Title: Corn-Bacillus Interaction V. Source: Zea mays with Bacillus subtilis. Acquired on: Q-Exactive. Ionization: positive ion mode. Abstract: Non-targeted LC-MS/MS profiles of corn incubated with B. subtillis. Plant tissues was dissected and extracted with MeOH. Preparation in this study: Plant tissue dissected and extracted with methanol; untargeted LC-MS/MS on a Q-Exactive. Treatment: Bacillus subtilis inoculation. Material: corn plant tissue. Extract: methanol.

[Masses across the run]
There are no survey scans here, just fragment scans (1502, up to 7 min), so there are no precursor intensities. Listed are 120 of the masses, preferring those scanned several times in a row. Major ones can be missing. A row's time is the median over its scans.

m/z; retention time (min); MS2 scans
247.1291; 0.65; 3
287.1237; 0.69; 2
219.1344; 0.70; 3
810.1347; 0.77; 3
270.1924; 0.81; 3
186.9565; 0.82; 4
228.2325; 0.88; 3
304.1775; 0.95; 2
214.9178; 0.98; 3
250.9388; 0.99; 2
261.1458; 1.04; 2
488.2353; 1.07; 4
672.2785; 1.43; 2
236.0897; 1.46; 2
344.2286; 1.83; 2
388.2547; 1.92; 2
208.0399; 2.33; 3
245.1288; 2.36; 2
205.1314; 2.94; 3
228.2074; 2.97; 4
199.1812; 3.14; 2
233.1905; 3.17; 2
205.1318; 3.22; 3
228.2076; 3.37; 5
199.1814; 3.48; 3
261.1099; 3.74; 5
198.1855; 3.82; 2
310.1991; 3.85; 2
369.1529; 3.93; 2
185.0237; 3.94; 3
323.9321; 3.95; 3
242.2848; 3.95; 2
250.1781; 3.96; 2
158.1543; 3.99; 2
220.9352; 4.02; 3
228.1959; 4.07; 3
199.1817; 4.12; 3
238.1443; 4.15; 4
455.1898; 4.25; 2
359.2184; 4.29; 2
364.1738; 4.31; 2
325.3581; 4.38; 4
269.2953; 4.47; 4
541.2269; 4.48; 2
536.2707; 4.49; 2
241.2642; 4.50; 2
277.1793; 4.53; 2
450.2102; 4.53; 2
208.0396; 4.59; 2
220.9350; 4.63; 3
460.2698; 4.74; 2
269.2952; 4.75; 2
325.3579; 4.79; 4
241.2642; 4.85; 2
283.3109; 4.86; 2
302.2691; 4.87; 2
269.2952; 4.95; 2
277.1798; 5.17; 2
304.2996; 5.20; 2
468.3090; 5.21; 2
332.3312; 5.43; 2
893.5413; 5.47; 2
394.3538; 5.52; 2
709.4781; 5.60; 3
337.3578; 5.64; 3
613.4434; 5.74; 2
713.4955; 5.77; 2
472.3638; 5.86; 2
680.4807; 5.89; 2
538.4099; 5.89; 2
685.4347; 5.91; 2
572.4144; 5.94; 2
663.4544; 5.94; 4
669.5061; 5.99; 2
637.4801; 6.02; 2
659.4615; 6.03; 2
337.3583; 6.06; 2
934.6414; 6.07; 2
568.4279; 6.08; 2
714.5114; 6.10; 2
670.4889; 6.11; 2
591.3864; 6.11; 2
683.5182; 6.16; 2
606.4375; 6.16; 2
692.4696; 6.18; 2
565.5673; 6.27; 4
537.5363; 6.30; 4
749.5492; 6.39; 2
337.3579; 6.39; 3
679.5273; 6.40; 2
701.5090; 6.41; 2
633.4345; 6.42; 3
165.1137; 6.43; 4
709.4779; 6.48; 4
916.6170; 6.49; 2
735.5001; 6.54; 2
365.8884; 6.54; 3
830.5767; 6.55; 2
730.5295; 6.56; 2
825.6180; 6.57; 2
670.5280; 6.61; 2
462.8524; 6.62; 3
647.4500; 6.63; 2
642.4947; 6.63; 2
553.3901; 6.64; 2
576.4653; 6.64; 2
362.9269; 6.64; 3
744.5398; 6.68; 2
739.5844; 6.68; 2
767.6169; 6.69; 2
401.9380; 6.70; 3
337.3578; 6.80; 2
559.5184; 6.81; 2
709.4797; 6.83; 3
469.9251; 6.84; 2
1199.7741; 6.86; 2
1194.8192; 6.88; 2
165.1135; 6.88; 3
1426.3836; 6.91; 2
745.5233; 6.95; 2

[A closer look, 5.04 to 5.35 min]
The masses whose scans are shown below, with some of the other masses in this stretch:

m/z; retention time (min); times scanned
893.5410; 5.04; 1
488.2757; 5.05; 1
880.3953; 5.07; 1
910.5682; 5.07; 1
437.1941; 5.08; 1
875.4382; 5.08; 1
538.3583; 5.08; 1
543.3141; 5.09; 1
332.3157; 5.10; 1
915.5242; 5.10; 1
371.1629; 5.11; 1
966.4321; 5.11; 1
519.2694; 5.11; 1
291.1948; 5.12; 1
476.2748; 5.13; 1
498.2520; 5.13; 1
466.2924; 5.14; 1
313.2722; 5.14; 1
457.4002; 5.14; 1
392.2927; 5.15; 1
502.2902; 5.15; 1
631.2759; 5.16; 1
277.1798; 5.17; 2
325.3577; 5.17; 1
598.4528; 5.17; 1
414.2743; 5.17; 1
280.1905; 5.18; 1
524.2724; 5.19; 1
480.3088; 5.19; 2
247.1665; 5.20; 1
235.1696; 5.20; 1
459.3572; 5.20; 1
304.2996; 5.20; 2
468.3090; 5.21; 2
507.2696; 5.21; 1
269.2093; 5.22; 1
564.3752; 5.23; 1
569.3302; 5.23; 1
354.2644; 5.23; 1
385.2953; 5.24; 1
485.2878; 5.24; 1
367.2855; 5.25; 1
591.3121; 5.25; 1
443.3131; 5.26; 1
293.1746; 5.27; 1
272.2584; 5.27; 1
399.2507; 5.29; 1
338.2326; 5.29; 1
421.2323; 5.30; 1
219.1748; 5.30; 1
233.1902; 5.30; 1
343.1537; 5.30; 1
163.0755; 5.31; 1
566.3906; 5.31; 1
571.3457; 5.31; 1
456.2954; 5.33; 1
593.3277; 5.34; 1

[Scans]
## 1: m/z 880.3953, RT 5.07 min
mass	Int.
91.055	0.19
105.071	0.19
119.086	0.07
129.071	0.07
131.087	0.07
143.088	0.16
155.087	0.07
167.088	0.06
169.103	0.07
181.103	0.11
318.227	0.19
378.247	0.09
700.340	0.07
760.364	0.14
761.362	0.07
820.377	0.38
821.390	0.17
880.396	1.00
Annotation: No confident formula. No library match.

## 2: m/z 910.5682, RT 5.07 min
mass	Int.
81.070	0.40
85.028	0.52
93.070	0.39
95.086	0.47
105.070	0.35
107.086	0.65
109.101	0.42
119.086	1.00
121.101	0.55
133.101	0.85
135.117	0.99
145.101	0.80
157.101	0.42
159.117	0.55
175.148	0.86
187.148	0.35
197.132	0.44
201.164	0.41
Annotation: Ion C52H80NO12+, likely [M+NH4]+ of C52H76O12; structure open. Confidence 0.90. Class: Prenol lipids.
Assigned peaks: m/z 81.070 C6H9+; m/z 85.028 C4H5O2+; m/z 93.070 C7H9+; m/z 95.086 C7H11+; m/z 105.070 C8H9+; m/z 107.086 C8H11+; m/z 109.101 C8H13+; m/z 119.086 C9H11+; m/z 121.101 C9H13+; m/z 133.101 C10H13+; m/z 135.117 C10H15+; m/z 145.101 C11H13+; m/z 157.101 C12H13+; m/z 159.117 C12H15+; m/z 175.148 C13H19+; m/z 187.148 C14H19+; m/z 197.132 C15H17+; m/z 201.164 C15H21+

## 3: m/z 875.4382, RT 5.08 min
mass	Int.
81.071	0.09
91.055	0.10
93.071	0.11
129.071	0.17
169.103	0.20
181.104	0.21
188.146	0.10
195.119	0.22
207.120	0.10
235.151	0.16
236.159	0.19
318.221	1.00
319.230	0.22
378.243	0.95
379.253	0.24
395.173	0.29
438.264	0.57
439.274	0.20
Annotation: Low-mass fragments fit 129.071 C10H9+, 93.071 C7H9+, 91.055 C7H7+, 81.071 C6H9+. No confident formula. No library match.

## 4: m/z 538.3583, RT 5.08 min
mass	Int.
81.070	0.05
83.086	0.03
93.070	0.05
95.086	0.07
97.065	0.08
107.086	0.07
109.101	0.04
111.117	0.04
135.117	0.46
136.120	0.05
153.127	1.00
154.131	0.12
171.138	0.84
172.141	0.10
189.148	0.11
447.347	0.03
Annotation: Ion C26H52NO10+, likely [M+NH4]+ of C26H48O10; structure open. Confidence 0.99. Class: Fatty Acyls.
Assigned peaks: m/z 81.070 C6H9+; m/z 93.070 C7H9+; m/z 95.086 C7H11+; m/z 97.065 C6H9O+; m/z 107.086 C8H11+; m/z 111.117 C8H15+; m/z 135.117 C10H15+; m/z 153.127 C10H17O+; m/z 171.138 C10H19O2+; m/z 189.148 C10H21O3+

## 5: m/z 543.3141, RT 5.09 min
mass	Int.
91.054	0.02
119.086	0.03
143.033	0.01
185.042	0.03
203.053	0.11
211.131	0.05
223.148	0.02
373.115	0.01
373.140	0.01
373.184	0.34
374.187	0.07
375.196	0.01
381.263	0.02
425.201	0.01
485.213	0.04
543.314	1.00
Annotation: Comes out with scan 4, and the two masses fit one molecule, C26H48O10, as [M+NH4]+ there and [M+Na]+ here. That would make the ion C26H48NaO10+.
Ranked candidates for C26H48O10 [M+Na]+: CCCCCCCC(CC(=O)O)OC(=O)CC(CCCCCCC)OC1OC(CO)C(O)C(O)C1O (in silico) 0.18; none of these 0.82
Assigned peaks: m/z 91.054 C7H7+; m/z 119.086 C9H11+; m/z 185.042 C6H10NaO5+; m/z 203.053 C6H12NaO6+; m/z 211.131 C10H20NaO3+; m/z 223.148 C17H19+; m/z 373.184 C16H30NaO8+; m/z 381.263 C22H37O5+; m/z 543.314 C26H48NaO10+ precursor

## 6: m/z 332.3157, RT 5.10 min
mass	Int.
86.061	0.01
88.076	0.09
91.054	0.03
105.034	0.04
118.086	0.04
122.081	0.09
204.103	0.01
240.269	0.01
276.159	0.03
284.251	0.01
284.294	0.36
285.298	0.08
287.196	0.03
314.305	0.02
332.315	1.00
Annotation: Ion C19H42NO3+, likely [M+H]+ of C19H41NO3; structure open. Confidence 0.76.
Ranked candidates for C19H41NO3 [M+H]+: CCCCCCCCCCCCCCC[N+]([O-])(CCO)CCO (in silico) 0.20; none of these 0.80
Assigned peaks: m/z 88.076 C4H10NO+; m/z 91.054 C7H7+; m/z 118.086 C5H12NO2+; m/z 122.081 C4H12NO3+; m/z 240.269 C16H34N+ loss of C3H8O3; m/z 284.294 C18H38NO+ loss of CH4O2; m/z 314.305 C19H40NO2+ loss of H2O; m/z 332.315 C19H42NO3+ precursor

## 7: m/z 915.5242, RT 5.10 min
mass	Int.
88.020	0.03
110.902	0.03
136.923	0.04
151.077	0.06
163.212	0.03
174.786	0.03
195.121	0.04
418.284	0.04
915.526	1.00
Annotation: Appears at about the same time as scan 2, and the two masses fit one molecule, C52H76O12, as [M+NH4]+ there and [M+Na]+ here. So this ion is probably C52H76NaO12+.

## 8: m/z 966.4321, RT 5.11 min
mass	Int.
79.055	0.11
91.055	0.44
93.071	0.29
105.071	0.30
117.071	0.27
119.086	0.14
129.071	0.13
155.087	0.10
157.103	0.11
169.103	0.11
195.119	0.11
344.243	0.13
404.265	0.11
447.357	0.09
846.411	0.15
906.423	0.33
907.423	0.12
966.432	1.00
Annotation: Low-mass fragments fit 79.055 C6H7+. No confident formula. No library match.

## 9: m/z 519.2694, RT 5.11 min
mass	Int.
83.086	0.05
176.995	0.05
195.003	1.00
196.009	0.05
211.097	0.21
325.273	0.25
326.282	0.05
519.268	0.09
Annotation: Ion C23H45NaO9P+, likely [M+Na]+ of C23H45O9P; structure open. Confidence 0.93. Class: Glycerophospholipids.
Assigned peaks: m/z 83.086 C6H11+; m/z 195.003 C3H9NaO6P+; m/z 211.097 C11H15O4+; m/z 325.273 C20H37O3+; m/z 519.268 C23H45NaO9P+ precursor

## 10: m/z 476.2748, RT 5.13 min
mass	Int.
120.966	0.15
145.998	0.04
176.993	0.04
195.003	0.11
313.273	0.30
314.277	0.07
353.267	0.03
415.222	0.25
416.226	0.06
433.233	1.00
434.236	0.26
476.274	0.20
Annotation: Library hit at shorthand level: LPE 16:0 | C21H44NO7P | [M+Na]+. Belongs to lysophosphatidylethanolamine.
Assigned peaks: m/z 145.998 C2H6NNaO3P+; m/z 176.993 C3H7NaO5P+; m/z 195.003 C3H9NaO6P+; m/z 313.273 C19H37O3+; m/z 353.267 C19H38NaO4+; m/z 415.222 C19H37NaO6P+ loss of C2H7NO; m/z 433.233 C19H39NaO7P+ loss of C2H5N; m/z 476.274 C21H44NNaO7P+ precursor

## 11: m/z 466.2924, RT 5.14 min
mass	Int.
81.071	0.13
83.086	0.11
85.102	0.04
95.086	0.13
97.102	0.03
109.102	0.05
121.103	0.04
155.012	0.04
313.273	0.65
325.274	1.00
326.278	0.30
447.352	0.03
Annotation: Level 3: LPE 17:1 | C22H44NO7P | [M+H]+.
Assigned peaks: m/z 81.071 C6H9+; m/z 83.086 C6H11+; m/z 95.086 C7H11+; m/z 109.102 C8H13+; m/z 313.273 C19H37O3+; m/z 325.274 C20H37O3+

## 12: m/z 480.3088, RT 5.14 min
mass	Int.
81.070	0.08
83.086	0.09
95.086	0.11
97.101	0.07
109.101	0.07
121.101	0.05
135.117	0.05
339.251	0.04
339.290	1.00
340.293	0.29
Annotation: [M+H]+ of LPE 18:1, C23H46NO7P (rule-based lipid annotation).
Assigned peaks: m/z 81.070 C6H9+; m/z 83.086 C6H11+; m/z 95.086 C7H11+; m/z 97.101 C7H13+; m/z 109.101 C8H13+; m/z 121.101 C9H13+; m/z 135.117 C10H15+; m/z 339.290 C21H39O3+

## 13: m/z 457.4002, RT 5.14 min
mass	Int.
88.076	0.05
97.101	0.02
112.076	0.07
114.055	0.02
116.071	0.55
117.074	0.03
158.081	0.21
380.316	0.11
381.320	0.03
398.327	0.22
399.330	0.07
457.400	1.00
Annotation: Neutral losses: C3H9N to 398.327. Low-mass fragments fit 158.081 C7H12NO3+, 116.071 C5H10NO2+, 112.076 C6H10NO+, 88.076 C4H10NO+. Ranked ion formulas (unconfirmed): C26H53N2O4+, score 0.27. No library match.

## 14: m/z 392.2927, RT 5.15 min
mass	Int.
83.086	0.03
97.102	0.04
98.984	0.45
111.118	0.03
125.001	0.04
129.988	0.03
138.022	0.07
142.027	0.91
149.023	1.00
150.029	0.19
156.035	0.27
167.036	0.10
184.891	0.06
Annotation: Ranked ion formulas (unconfirmed): C20H43NO4P+, score 0.29. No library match.

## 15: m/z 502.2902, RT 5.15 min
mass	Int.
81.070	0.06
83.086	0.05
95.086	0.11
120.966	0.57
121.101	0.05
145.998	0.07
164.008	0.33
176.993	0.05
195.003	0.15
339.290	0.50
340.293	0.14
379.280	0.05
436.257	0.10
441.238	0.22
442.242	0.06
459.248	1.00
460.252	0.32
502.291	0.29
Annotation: Appears at about the same time as scan 12, and together they fit one molecule, C23H46NO7P, as [M+H]+ there and [M+Na]+ here. The ion is then C23H46NNaO7P+.
Assigned peaks: m/z 81.070 C6H9+; m/z 83.086 C6H11+; m/z 95.086 C7H11+; m/z 121.101 C9H13+; m/z 145.998 C2H6NNaO3P+; m/z 164.008 C2H8NNaO4P+; m/z 176.993 C3H7NaO5P+; m/z 195.003 C3H9NaO6P+; m/z 339.290 C21H39O3+; m/z 379.280 C21H40NaO4+; m/z 441.238 C21H39NaO6P+ loss of C2H7NO; m/z 459.248 C21H41NaO7P+ loss of C2H5N; m/z 502.291 C23H46NNaO7P+ precursor

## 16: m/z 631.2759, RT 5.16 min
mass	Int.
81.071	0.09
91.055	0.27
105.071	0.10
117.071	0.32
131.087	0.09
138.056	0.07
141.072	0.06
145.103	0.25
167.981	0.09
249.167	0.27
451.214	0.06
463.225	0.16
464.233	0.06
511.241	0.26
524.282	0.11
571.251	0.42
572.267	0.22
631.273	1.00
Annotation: Neutral losses: C6H12O6 to 451.214. Low-mass fragments fit 81.071 C6H9+. No confident formula. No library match.

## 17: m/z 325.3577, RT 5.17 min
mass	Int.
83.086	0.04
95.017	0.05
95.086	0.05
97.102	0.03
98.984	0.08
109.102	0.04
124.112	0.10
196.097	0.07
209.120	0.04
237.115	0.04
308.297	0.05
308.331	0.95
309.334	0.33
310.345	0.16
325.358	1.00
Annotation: Tentatively N-Oleyl-1,3-propanediamine, CCCCCCCCC=CCCCCCCCCNCCCN or a related isomer (C21H44N2, [M+H]+). Confidence 0.66. Class: Organonitrogen compounds.
Assigned peaks: m/z 95.086 C7H11+; m/z 124.112 C8H14N+; m/z 308.331 C21H42N+ loss of NH3; m/z 325.358 C21H45N2+ precursor

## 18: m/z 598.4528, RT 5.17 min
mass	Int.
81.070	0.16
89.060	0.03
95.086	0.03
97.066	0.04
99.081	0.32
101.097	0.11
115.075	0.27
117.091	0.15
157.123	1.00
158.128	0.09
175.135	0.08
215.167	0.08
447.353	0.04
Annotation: Ion C30H64NO10+, likely [M+NH4]+ of C30H60O10; structure open. Confidence 0.90. Class: Organooxygen compounds.
Ranked candidates for C30H60O10 [M+NH4]+: C=CCOCC(C)OCC(C)OCC(C)OCC(C)OCC(C)OCC(C)OCC(C)OCC(C)OCC(C)O (in silico) 0.16; C=CCOC(C)COC(C)COC(C)COC(C)COC(C)COC(C)COC(C)COC(C)COC(C)CO (in silico) 0.04; 1,5,9,13,17,21,25,29,33,37-decaoxacyclotetracontane, C1COCCCOCCCOCCCOCCCOCCCOCCCOCCCOCCCOCCCOC1 0.03; none of these 0.77
Assigned peaks: m/z 81.070 C6H9+; m/z 99.081 C6H11O+; m/z 101.097 C6H13O+; m/z 115.075 C6H11O2+; m/z 117.091 C6H13O2+; m/z 157.123 C9H17O2+

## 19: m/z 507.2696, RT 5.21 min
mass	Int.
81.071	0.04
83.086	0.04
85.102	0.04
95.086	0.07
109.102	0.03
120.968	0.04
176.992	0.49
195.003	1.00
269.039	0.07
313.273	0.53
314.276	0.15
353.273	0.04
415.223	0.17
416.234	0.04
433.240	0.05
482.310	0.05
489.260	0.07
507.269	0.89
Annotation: Lipid LPG 16:0 (C22H45O9P, [M+Na]+); chains and positions are not fixed. Confidence 0.92.
Assigned peaks: m/z 83.086 C6H11+; m/z 85.102 C6H13+; m/z 95.086 C7H11+; m/z 176.992 C3H7NaO5P+; m/z 195.003 C3H9NaO6P+; m/z 313.273 C19H37O3+; m/z 489.260 C22H43NaO8P+ loss of H2O; m/z 507.269 C22H45NaO9P+ precursor

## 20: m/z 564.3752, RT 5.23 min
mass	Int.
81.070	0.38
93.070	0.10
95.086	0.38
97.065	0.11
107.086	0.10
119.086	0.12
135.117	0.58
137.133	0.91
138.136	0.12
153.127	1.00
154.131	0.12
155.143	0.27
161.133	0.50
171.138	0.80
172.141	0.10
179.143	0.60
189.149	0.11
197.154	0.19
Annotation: Ion C28H54NO10+, likely [M+NH4]+ of C28H50O10; structure open. Confidence 0.99. Class: Fatty Acyls.
Assigned peaks: m/z 81.070 C6H9+; m/z 93.070 C7H9+; m/z 95.086 C7H11+; m/z 97.065 C6H9O+; m/z 107.086 C8H11+; m/z 119.086 C9H11+; m/z 135.117 C10H15+; m/z 137.133 C10H17+; m/z 153.127 C10H17O+; m/z 155.143 C10H19O+; m/z 161.133 C12H17+; m/z 171.138 C10H19O2+; m/z 179.143 C12H19O+; m/z 189.149 C10H21O3+; m/z 197.154 C12H21O2+

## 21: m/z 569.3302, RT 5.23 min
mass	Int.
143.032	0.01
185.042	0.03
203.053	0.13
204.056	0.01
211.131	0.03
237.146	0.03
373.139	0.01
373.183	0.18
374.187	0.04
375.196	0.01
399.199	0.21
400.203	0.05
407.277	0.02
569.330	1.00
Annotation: Elutes with scan 20, and together they fit one molecule, C28H50O10, as [M+NH4]+ there and [M+Na]+ here. That would make the ion C28H50NaO10+.
Assigned peaks: m/z 143.032 C4H8NaO4+; m/z 185.042 C6H10NaO5+; m/z 203.053 C6H12NaO6+; m/z 211.131 C10H20NaO3+; m/z 237.146 C12H22NaO3+; m/z 373.183 C16H30NaO8+; m/z 399.199 C18H32NaO8+; m/z 407.277 C22H40NaO5+; m/z 569.330 C28H50NaO10+ precursor

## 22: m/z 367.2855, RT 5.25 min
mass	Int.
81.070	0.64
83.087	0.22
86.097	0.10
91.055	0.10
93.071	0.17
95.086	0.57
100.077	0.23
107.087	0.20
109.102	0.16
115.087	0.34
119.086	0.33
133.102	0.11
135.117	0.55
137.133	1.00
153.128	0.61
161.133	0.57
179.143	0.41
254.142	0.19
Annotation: The ion is C22H39O4+. Confidence 0.99. Class: Fatty Acyls.
Assigned peaks: m/z 81.070 C6H9+; m/z 91.055 C7H7+; m/z 93.071 C7H9+; m/z 95.086 C7H11+; m/z 107.087 C8H11+; m/z 109.102 C8H13+; m/z 119.086 C9H11+; m/z 133.102 C10H13+; m/z 135.117 C10H15+; m/z 137.133 C10H17+; m/z 153.128 C10H17O+; m/z 161.133 C12H17+; m/z 179.143 C12H19O+

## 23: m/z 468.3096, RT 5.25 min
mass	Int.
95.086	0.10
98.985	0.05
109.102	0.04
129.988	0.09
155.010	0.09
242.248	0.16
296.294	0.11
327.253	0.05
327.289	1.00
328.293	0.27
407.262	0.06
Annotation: Lipid: LPE 17:0 (C22H46NO7P, [M+H]+).
Assigned peaks: m/z 95.086 C7H11+; m/z 98.985 H4O4P+; m/z 155.010 C3H8O5P+; m/z 242.248 C15H32NO+; m/z 296.294 C19H38NO+; m/z 327.253 C19H35O4+; m/z 327.289 C20H39O3+

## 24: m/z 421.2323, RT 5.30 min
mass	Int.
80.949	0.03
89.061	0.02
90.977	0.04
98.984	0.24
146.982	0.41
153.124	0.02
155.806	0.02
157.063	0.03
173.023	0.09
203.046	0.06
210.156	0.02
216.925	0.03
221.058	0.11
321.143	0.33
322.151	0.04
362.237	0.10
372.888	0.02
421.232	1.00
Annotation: [M+Na]+ of C18H39O7P: Tri(butoxyethyl)phosphate, CCCCOCCOP(=O)(OCCOCCCC)OCCOCCCC, or an isomer much like it. Confidence 0.97. Class: Organic phosphoric acids and derivatives.
Ranked candidates for C18H39O7P [M+Na]+: Tri(butoxyethyl)phosphate, CCCCOCCOP(=O)(OCCOCCCC)OCCOCCCC 0.53; none of these 0.47
Assigned peaks: m/z 146.982 C2H5NaO4P+; m/z 321.143 C12H27NaO6P+; m/z 421.232 C18H39NaO7P+ precursor

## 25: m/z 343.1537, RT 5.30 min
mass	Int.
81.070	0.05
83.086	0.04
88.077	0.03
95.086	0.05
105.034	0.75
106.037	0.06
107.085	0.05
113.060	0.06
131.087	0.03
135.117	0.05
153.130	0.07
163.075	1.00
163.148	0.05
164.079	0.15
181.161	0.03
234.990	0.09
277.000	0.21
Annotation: The ion is C20H23O5+. Confidence 0.99. Class: Benzene and substituted derivatives.
Assigned peaks: m/z 81.070 C6H9+; m/z 83.086 C6H11+; m/z 95.086 C7H11+; m/z 105.034 C7H5O+; m/z 107.085 C8H11+; m/z 113.060 C6H9O2+; m/z 135.117 C10H15+; m/z 163.075 C10H11O2+; m/z 163.148 C12H19+

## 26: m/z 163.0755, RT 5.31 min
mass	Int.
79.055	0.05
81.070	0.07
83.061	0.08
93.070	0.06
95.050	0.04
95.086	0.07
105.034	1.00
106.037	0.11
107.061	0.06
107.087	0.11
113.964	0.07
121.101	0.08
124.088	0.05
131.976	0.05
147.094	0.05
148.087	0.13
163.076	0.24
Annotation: Ion C10H11O2+, likely [M+H]+ of C10H10O2; structure open. Confidence 0.97.
Ranked candidates for C10H10O2 [M+H]+: Allyl benzoate, C=CCOC(=O)c1ccccc1 0.33; cyclopropyl benzoate, O=C(OC1CC1)c1ccccc1 0.15; Benzoylacetone, CC(=O)CC(=O)c1ccccc1 0.15; none of these 0.37
Assigned peaks: m/z 79.055 C6H7+ loss of C4H4O2; m/z 81.070 C6H9+ loss of C4H2O2; m/z 93.070 C7H9+ loss of C3H2O2; m/z 105.034 C7H5O+ loss of C3H6O; m/z 163.076 C10H11O2+ precursor

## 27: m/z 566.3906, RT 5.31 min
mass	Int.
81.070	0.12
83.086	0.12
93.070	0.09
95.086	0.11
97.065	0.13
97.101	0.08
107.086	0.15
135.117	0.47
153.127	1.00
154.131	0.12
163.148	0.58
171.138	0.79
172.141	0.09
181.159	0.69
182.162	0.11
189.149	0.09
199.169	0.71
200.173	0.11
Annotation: Ion C28H56NO10+, likely [M+NH4]+ of C28H52O10; structure open. Confidence 1.00. Class: Fatty Acyls.
Ranked candidates for C28H52O10 [M+NH4]+: CCCCCCCCCC(CC(=O)O)OC(=O)CC(CCCCCCC)OC1OC(CO)C(O)C(O)C1O (in silico) 0.09; CCCCCCCCCC(CC(=O)OC(CCCCCCC)CC(=O)O)OC1OC(CO)C(O)C(O)C1O (in silico) 0.06; none of these 0.85
Assigned peaks: m/z 81.070 C6H9+; m/z 83.086 C6H11+; m/z 93.070 C7H9+; m/z 95.086 C7H11+; m/z 97.065 C6H9O+; m/z 97.101 C7H13+; m/z 107.086 C8H11+; m/z 135.117 C10H15+; m/z 153.127 C10H17O+; m/z 163.148 C12H19+; m/z 171.138 C10H19O2+; m/z 181.159 C12H21O+; m/z 189.149 C10H21O3+; m/z 199.169 C12H23O2+

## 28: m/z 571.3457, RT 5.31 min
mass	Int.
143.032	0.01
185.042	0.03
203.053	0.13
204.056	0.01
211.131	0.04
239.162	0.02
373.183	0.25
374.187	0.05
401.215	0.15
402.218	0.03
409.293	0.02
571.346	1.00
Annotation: Comes out with scan 27, and the two masses fit one molecule, C28H52O10, as [M+NH4]+ there and [M+Na]+ here. That would make the ion C28H52NaO10+.
Ranked candidates for C28H52O10 [M+Na]+: CCCCCCCCCC(CC(=O)O)OC(=O)CC(CCCCCCC)OC1OC(CO)C(O)C(O)C1O (in silico) 0.13; CCCCCCCCCC(CC(=O)OC(CCCCCCC)CC(=O)O)OC1OC(CO)C(O)C(O)C1O (in silico) 0.06; none of these 0.81
Assigned peaks: m/z 143.032 C4H8NaO4+; m/z 185.042 C6H10NaO5+; m/z 203.053 C6H12NaO6+; m/z 211.131 C10H20NaO3+; m/z 239.162 C12H24NaO3+; m/z 373.183 C16H30NaO8+; m/z 401.215 C18H34NaO8+; m/z 409.293 C22H42NaO5+; m/z 571.346 C28H52NaO10+ precursor

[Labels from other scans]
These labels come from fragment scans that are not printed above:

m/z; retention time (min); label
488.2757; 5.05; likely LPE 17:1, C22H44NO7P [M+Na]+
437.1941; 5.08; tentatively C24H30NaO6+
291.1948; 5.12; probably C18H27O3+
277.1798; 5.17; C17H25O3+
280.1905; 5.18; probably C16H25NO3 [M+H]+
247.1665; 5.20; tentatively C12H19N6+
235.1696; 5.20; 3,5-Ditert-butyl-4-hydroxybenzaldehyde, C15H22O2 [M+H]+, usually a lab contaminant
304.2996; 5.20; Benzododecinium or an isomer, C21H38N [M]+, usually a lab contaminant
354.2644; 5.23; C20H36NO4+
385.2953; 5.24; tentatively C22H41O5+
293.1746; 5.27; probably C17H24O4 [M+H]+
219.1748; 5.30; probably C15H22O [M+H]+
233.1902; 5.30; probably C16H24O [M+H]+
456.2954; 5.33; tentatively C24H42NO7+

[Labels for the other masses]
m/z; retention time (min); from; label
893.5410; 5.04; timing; probably [M+H]+ of the molecule that gives 910.5682 (C52H76O12)
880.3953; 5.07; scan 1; unlabelled
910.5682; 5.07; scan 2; probably C52H76O12 [M+NH4]+
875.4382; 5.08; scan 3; unlabelled
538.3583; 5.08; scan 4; probably C26H48O10 [M+NH4]+
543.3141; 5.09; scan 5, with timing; probably [M+Na]+ of the molecule that gives 538.3583 (C26H48O10)
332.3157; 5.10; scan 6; probably C19H41NO3 [M+H]+
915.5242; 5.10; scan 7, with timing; probably [M+Na]+ of the molecule that gives 910.5682 (C52H76O12)
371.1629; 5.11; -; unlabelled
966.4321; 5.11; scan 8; unlabelled
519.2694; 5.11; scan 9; probably C23H45O9P [M+Na]+
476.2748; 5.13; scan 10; putatively LPE 16:0, C21H44NO7P [M+Na]+
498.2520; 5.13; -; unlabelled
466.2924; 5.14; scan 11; LPE 17:1, C22H44NO7P [M+H]+
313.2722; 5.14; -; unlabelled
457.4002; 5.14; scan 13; unlabelled
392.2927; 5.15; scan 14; unlabelled
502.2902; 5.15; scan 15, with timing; probably [M+Na]+ of the molecule that gives 480.3088 (LPE 18:1)
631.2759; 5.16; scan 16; unlabelled
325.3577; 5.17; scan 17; tentatively N-Oleyl-1,3-propanediamine or an isomer, C21H44N2 [M+H]+, usually a lab contaminant
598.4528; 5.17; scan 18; probably C30H60O10 [M+NH4]+
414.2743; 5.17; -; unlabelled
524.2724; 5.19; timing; probably [M+2Na-H]+ of the molecule that gives 480.3088 (LPE 18:1)
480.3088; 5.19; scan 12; LPE 18:1, C23H46NO7P [M+H]+
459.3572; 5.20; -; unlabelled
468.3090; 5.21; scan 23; LPE 17:0, C22H46NO7P [M+H]+
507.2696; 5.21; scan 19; LPG 16:0, C22H45O9P [M+Na]+
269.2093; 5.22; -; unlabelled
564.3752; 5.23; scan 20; probably C28H50O10 [M+NH4]+
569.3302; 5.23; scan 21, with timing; probably [M+Na]+ of the molecule that gives 564.3752 (C28H50O10)
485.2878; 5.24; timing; probably [M+H]+ of the molecule that gives 507.2696 (LPG 16:0)
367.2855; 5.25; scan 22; C22H39O4+
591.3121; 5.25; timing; probably [M+2Na-H]+ of the molecule that gives 564.3752 (C28H50O10)
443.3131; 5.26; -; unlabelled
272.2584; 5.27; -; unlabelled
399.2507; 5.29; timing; probably [M+H]+ of the molecule that gives 421.2323 (Tri(butoxyethyl)phosphate or an isomer), usually a lab contaminant
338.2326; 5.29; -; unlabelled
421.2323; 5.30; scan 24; Tri(butoxyethyl)phosphate or an isomer, C18H39O7P [M+Na]+, usually a lab contaminant
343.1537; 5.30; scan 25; C20H23O5+
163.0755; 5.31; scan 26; probably C10H10O2 [M+H]+
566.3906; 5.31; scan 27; probably C28H52O10 [M+NH4]+
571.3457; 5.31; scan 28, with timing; probably [M+Na]+ of the molecule that gives 566.3906 (C28H52O10)
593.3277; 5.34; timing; probably [M+2Na-H]+ of the molecule that gives 566.3906 (C28H52O10)

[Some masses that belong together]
- At 5.07 min, 3 masses probably come from one molecule, C52H76O12: 910.5682 [M+NH4]+, 893.5410 [M+H]+ and 915.5242 [M+Na]+.
- At 5.08 min, 2 masses probably come from one molecule, C26H48O10: 538.3583 [M+NH4]+ and 543.3141 [M+Na]+.
- At 5.19 min, 3 masses probably come from one molecule, LPE 18:1 (C23H46NO7P): 480.3088 [M+H]+, 502.2902 [M+Na]+ and 524.2724 [M+2Na-H]+.
- At 5.21 min, 2 masses probably come from one molecule, LPG 16:0 (C22H45O9P): 507.2696 [M+Na]+ and 485.2878 [M+H]+.
- At 5.23 min, 3 masses probably come from one molecule, C28H50O10: 564.3752 [M+NH4]+, 569.3302 [M+Na]+ and 591.3121 [M+2Na-H]+.
- At 5.30 min, 2 masses probably come from one molecule, Tri(butoxyethyl)phosphate or an isomer (C18H39O7P), usually a lab contaminant: 421.2323 [M+Na]+ and 399.2507 [M+H]+.
- At 5.31 min, 3 masses probably come from one molecule, C28H52O10: 566.3906 [M+NH4]+, 571.3457 [M+Na]+ and 593.3277 [M+2Na-H]+.